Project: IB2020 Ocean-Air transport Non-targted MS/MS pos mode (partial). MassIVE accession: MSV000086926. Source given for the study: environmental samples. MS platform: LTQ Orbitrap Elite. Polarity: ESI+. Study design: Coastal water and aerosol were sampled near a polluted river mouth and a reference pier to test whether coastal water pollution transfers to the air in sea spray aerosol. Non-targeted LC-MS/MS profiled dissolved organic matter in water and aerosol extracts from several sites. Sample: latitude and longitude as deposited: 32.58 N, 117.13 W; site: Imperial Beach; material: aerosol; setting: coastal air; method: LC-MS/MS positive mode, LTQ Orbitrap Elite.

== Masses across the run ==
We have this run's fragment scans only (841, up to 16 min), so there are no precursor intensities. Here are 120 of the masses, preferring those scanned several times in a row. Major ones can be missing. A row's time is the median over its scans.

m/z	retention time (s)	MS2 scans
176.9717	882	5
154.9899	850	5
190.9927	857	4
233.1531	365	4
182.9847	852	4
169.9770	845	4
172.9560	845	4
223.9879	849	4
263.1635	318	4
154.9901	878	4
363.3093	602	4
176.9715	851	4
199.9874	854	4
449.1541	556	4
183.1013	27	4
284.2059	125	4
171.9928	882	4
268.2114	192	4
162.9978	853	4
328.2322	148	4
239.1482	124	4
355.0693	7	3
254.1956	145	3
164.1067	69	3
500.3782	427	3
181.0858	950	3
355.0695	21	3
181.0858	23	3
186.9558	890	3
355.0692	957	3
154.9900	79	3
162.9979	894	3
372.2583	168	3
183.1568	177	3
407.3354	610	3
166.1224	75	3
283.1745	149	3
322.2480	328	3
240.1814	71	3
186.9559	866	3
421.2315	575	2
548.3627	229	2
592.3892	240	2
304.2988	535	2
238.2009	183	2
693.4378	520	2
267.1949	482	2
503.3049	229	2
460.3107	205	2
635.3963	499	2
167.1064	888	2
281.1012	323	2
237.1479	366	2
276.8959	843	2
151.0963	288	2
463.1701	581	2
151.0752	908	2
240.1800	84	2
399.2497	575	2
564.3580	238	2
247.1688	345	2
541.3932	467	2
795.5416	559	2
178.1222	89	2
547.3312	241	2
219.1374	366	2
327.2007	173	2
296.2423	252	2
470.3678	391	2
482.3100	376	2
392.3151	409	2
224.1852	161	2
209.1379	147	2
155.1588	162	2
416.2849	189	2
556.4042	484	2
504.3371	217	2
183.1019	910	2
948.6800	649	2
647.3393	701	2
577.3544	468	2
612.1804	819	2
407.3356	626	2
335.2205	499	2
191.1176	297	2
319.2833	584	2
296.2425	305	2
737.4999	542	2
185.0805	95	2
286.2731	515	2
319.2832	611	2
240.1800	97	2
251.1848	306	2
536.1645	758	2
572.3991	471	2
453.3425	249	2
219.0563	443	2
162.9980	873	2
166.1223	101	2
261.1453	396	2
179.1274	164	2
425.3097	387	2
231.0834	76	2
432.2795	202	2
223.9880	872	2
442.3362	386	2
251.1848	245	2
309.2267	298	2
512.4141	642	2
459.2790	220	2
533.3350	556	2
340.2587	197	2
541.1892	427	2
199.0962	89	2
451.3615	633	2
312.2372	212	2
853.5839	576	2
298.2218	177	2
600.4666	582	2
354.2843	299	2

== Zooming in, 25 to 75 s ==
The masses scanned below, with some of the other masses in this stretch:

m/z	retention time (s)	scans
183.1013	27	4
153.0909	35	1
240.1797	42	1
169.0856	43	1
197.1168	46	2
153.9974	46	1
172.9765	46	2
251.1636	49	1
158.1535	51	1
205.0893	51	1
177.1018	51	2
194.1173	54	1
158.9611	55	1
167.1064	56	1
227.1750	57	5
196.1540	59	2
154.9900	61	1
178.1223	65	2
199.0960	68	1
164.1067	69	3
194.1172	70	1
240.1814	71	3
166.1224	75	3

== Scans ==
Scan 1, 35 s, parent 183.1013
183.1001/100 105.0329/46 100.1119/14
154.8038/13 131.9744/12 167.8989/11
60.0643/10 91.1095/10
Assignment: Tentative composition C10H15O3+.

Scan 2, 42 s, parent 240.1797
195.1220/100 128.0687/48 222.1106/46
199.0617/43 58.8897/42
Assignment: Composition C10H26NO5+; not identified further. This scan alone may not settle the call.

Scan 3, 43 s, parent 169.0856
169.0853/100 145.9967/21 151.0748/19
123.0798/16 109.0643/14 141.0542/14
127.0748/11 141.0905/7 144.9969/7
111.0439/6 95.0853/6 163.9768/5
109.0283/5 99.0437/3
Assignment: C9H13O3+; most likely C9H12O3 as [M+H]+. No structure assigned. Confidence 0.80.
Annotated peaks:
- 95.0853: C7H11+ loss of C2H2O3
- 99.0437: C5H7O2+ loss of C4H6O
- 109.0283: C6H5O2+ loss of C3H8O
- 109.0643: C7H9O+ loss of C2H4O2
- 111.0439: C6H7O2+ loss of C3H6O
- 123.0798: C8H11O+ loss of CH2O2
- 127.0748: C7H11O2+ loss of C2H2O
- 141.0542: C7H9O3+ loss of C2H4
- 141.0905: C8H13O2+ loss of CO
- 151.0748: C9H11O2+ loss of H2O
- 169.0853: C9H13O3+ (precursor)

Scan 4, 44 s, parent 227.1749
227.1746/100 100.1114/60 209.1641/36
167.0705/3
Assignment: C12H23N2O2+; most likely C12H22N2O2 as [M+H]+. No structure assigned. Confidence 0.82.
Annotated peaks:
- 100.1114: C6H14N+
- 209.1641: C12H21N2O+ loss of H2O
- 227.1746: C12H23N2O2+ (precursor)
Chance of each structure for C12H22N2O2 [M+H]+:
- 1,8-diazacyclotetradecane-2,7-dione, O=C1CCCCC(=O)NCCCCCCN1, p=37%
- other, p=63%

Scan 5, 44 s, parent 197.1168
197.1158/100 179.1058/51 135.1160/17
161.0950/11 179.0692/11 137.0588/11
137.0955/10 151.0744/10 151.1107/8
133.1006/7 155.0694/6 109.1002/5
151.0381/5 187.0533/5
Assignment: Likely Loliolide, CC1(C)CC(O)CC2(C)OC(=O)C=C12 or a close isomer (C11H16O3, [M+H]+). Confidence 0.82. Class: Benzofurans.
Annotated peaks:
- 109.1002: C8H13+ loss of C3H4O3
- 133.1006: C10H13+ loss of CH2O2 + H2O
- 135.1160: C10H15+ loss of CH2O3
- 137.0588: C8H9O2+ loss of C3H8O
- 137.0955: C9H13O+ loss of C2H4O2
- 151.0744: C9H11O2+ loss of C2H6O
- 151.1107: C10H15O+ loss of CH2O2
- 155.0694: C8H11O3+ loss of C3H6
- 161.0950: C11H13O+ loss of 2 H2O
- 179.1058: C11H15O2+ loss of H2O
- 197.1158: C11H17O3+ (precursor)
Chance of each structure for C11H16O3 [M+H]+:
- Loliolide, CC1(C)CC(O)CC2(C)OC(=O)C=C12, p=43%
- other, p=57%

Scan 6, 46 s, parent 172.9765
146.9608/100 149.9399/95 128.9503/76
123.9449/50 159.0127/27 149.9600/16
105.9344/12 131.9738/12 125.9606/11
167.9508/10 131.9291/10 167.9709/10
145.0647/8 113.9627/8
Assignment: Likely inorganic or metal-containing ion. Confidence 0.80.

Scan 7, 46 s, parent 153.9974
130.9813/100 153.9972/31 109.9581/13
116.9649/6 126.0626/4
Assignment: Likely inorganic or metal-containing ion. Confidence 0.80.

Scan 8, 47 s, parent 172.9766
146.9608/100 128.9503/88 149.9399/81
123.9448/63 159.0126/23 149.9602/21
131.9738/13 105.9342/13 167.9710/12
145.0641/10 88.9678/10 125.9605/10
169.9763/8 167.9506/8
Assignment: Likely inorganic or metal-containing ion. Confidence 0.80.

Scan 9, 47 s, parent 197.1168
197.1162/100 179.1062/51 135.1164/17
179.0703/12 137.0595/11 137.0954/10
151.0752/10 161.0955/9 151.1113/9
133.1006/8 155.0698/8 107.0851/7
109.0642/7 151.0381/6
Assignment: Likely Loliolide, CC1(C)CC(O)CC2(C)OC(=O)C=C12 or a close isomer (C11H16O3, [M+H]+). Confidence 0.82.
Annotated peaks:
- 107.0851: C8H11+ loss of C3H6O3
- 109.0642: C7H9O+ loss of C4H8O2
- 133.1006: C10H13+ loss of CH2O2 + H2O
- 135.1164: C10H15+ loss of CH2O3
- 137.0595: C8H9O2+ loss of C3H8O
- 137.0954: C9H13O+ loss of C2H4O2
- 151.0752: C9H11O2+ loss of C2H6O
- 151.1113: C10H15O+ loss of CH2O2
- 155.0698: C8H11O3+ loss of C3H6
- 161.0955: C11H13O+ loss of 2 H2O
- 179.1062: C11H15O2+ loss of H2O
- 197.1162: C11H17O3+ (precursor)
Chance of each structure for C11H16O3 [M+H]+:
- Loliolide, CC1(C)CC(O)CC2(C)OC(=O)C=C12, p=42%
- other, p=58%

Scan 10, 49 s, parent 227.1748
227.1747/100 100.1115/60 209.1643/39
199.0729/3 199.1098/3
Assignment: C12H23N2O2+; most likely C12H22N2O2 as [M+H]+. No structure assigned. Confidence 0.81.
Annotated peaks:
- 100.1115: C6H14N+
- 209.1643: C12H21N2O+ loss of H2O
- 227.1747: C12H23N2O2+ (precursor)
Chance of each structure for C12H22N2O2 [M+H]+:
- 1,8-diazacyclotetradecane-2,7-dione, O=C1CCCCC(=O)NCCCCCCN1, p=37%
- other, p=63%

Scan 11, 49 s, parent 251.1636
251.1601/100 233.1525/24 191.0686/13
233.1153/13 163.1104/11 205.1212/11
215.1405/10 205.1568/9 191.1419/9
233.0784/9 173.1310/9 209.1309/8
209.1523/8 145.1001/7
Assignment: Losses from the precursor: H2O to 233.1525, C2H2O to 209.1523, C2H6O to 205.1212, C2H4O2 to 191.1419. Small ions: 145.1001 C11H13+.

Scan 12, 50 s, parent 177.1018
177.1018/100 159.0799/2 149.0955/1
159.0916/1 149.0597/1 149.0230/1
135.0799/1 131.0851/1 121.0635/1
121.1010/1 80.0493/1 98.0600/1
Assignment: Tentative composition C10H13N2O+.

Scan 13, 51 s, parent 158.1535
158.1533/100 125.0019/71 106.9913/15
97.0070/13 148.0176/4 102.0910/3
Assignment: Tentative composition C9H20NO+. This spectrum alone may not be enough to confirm it.

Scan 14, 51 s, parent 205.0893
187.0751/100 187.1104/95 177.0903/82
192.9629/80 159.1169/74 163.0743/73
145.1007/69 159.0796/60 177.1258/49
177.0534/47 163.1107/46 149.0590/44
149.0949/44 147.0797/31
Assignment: Likely calcium adduct ion: CaC11H17O+. Confidence 0.56.

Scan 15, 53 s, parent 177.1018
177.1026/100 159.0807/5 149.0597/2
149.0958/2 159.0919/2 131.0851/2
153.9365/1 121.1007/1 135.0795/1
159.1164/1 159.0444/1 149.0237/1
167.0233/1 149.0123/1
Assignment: Tentative composition C10H13N2O+.

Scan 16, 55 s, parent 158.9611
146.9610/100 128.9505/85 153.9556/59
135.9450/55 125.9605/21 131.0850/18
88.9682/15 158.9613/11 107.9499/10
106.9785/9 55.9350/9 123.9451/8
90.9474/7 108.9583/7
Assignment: Likely inorganic or metal-containing ion. Confidence 0.80.

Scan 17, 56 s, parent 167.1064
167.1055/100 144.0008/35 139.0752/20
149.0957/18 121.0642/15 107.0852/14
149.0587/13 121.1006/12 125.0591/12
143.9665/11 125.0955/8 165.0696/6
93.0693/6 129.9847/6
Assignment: C10H15O2+; most likely C10H14O2 as [M+H]+. No structure assigned. Confidence 0.91.
Annotated peaks:
- 93.0693: C7H9+ loss of C3H6O2
- 107.0852: C8H11+ loss of C2H4O2
- 121.0642: C8H9O+ loss of C2H6O
- 121.1006: C9H13+ loss of CH2O2
- 125.0591: C7H9O2+ loss of C3H6
- 125.0955: C8H13O+ loss of C2H2O
- 139.0752: C8H11O2+ loss of C2H4
- 149.0957: C10H13O+ loss of H2O
- 167.1055: C10H15O2+ (precursor)
Chance of each structure for C10H14O2 [M+H]+:
- Camphorquinone, CC12CCC(C(=O)C1=O)C2(C)C, p=4%
- Oxocamphor, CC1(C)C2CCC1(C=O)C(=O)C2, p=4%
- C=C(C)C1CC(=O)C2(C)OC2C1, p=4%
- 6a-hydroxy-3,6-dimethyl-1,3,3a,4-tetrahydropentalen-2-one, CC1=CCC2C(C)C(=O)CC12O, p=3%
- other, p=85%

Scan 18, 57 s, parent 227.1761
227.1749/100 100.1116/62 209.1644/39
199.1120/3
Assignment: Losses from the precursor: H2O to 209.1644. Small ions: 100.1116 C6H14N+.

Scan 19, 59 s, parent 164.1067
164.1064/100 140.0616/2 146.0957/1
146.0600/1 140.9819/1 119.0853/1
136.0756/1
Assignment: C10H14NO+; most likely C10H13NO as [M+H]+. No structure assigned.

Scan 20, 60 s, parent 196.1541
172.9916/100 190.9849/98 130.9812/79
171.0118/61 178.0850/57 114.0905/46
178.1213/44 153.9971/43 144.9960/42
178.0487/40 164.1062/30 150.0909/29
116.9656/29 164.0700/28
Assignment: Tentative composition C8H22NO4+. This ion alone may not settle the call.

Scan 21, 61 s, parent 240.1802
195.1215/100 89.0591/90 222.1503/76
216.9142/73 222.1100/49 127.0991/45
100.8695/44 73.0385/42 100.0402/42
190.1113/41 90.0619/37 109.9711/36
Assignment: Composition C10H26NO5+; not identified further. This scan alone may not settle the call.

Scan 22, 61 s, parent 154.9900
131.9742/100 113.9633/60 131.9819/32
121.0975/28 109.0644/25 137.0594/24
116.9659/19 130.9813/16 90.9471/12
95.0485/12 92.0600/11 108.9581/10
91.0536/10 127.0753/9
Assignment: Likely iron adduct ion: FeC4H7N2O+. Confidence 0.95.

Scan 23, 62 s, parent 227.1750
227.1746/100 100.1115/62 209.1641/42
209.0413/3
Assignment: C12H23N2O2+; most likely C12H22N2O2 as [M+H]+. No structure assigned. Confidence 0.82.
Annotated peaks:
- 100.1115: C6H14N+
- 209.1641: C12H21N2O+ loss of H2O
- 227.1746: C12H23N2O2+ (precursor)
Chance of each structure for C12H22N2O2 [M+H]+:
- 1,8-diazacyclotetradecane-2,7-dione, O=C1CCCCC(=O)NCCCCCCN1, p=37%
- other, p=63%

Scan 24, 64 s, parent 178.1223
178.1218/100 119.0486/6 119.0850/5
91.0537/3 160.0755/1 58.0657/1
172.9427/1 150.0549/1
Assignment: C11H16NO+; most likely C11H15NO as [M+H]+. No structure assigned. Confidence 0.75.
Annotated peaks:
- 58.0657: C3H8N+
- 91.0537: C7H7+ loss of C4H9NO
- 119.0486: C8H7O+ loss of C3H9N
- 119.0850: C9H11+ loss of C2H5NO
- 178.1218: C11H16NO+ (precursor)
Chance of each structure for C11H15NO [M+H]+:
- CC(=O)NC(C)Cc1ccccc1, p=10%
- Mephedrone, CNC(C)C(=O)c1ccc(C)cc1, p=4%
- other, p=86%

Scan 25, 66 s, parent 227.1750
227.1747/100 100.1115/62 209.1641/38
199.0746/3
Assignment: Tentative composition C12H23N2O2+. This ion alone may not settle the call. Confidence 0.56.
Annotated peaks:
- 100.1115: C6H14N+
- 209.1641: C12H21N2O+ loss of H2O
- 227.1747: C12H23N2O2+ (precursor)

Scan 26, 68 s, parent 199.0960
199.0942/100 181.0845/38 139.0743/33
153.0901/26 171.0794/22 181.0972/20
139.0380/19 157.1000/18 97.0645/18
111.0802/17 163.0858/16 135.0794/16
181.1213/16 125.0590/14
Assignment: C10H15O4+; most likely C10H14O4 as [M+H]+. No structure assigned.

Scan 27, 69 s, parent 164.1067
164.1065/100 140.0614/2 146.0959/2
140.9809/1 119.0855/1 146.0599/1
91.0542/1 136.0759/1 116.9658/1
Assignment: C10H14NO+; most likely C10H13NO as [M+H]+. No structure assigned.

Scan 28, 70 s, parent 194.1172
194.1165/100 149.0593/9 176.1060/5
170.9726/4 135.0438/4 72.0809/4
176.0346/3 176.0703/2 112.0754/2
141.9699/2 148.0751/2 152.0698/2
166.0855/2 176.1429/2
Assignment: C11H16NO2+; most likely C11H15NO2 as [M+H]+. No structure assigned. Confidence 0.73.
Annotated peaks:
- 72.0809: C4H10N+
- 112.0754: C6H10NO+ loss of C5H6O
- 135.0438: C8H7O2+ loss of C3H9N
- 148.0751: C9H10NO+ loss of C2H6O
- 149.0593: C9H9O2+ loss of C2H7N
- 152.0698: C8H10NO2+ loss of C3H6
- 166.0855: C9H12NO2+ loss of C2H4
- 176.1060: C11H14NO+ loss of H2O
- 194.1165: C11H16NO2+ (precursor)

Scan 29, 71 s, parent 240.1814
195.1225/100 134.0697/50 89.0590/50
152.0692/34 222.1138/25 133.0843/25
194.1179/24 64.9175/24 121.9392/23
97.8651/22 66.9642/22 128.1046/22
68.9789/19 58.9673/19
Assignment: Losses from the precursor: C2H7N to 195.1225.

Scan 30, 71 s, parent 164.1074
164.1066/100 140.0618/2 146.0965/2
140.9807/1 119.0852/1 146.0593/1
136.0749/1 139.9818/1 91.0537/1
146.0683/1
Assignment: C10H14NO+; most likely C10H13NO as [M+H]+. No structure assigned.

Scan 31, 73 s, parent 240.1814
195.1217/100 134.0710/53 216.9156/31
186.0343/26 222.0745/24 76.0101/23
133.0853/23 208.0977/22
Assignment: Unassigned.

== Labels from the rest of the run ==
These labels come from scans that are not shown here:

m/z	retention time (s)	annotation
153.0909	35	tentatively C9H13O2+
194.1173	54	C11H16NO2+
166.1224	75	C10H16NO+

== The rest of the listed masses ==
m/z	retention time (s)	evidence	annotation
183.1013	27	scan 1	tentatively C10H15O3+
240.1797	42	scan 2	probably C10H26NO5+
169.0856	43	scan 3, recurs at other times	probably C9H12O3 [M+H]+ (perhaps background, or a peak's tail)
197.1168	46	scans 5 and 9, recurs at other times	likely Loliolide or an isomer, C11H16O3 [M+H]+ (perhaps background, or a peak's tail)
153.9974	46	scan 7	probably an inorganic or metal-containing ion
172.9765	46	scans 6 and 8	probably an inorganic or metal-containing ion
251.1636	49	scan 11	not assigned
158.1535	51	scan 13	tentatively C9H20NO+
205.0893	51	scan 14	probably a calcium adduct ion
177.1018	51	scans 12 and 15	tentatively C10H13N2O+
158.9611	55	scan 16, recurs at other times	probably an inorganic or metal-containing ion (perhaps background, or a peak's tail)
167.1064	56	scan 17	probably C10H14O2 [M+H]+
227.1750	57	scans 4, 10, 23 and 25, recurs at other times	probably C12H22N2O2 [M+H]+ (perhaps background, or a peak's tail)
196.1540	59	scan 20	tentatively C8H22NO4+
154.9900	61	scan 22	probably an iron adduct ion
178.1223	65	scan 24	probably C11H15NO [M+H]+
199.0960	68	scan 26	probably C10H14O4 [M+H]+
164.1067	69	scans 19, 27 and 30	probably C10H13NO [M+H]+
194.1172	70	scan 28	probably C11H15NO2 [M+H]+
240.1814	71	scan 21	probably C10H26NO5+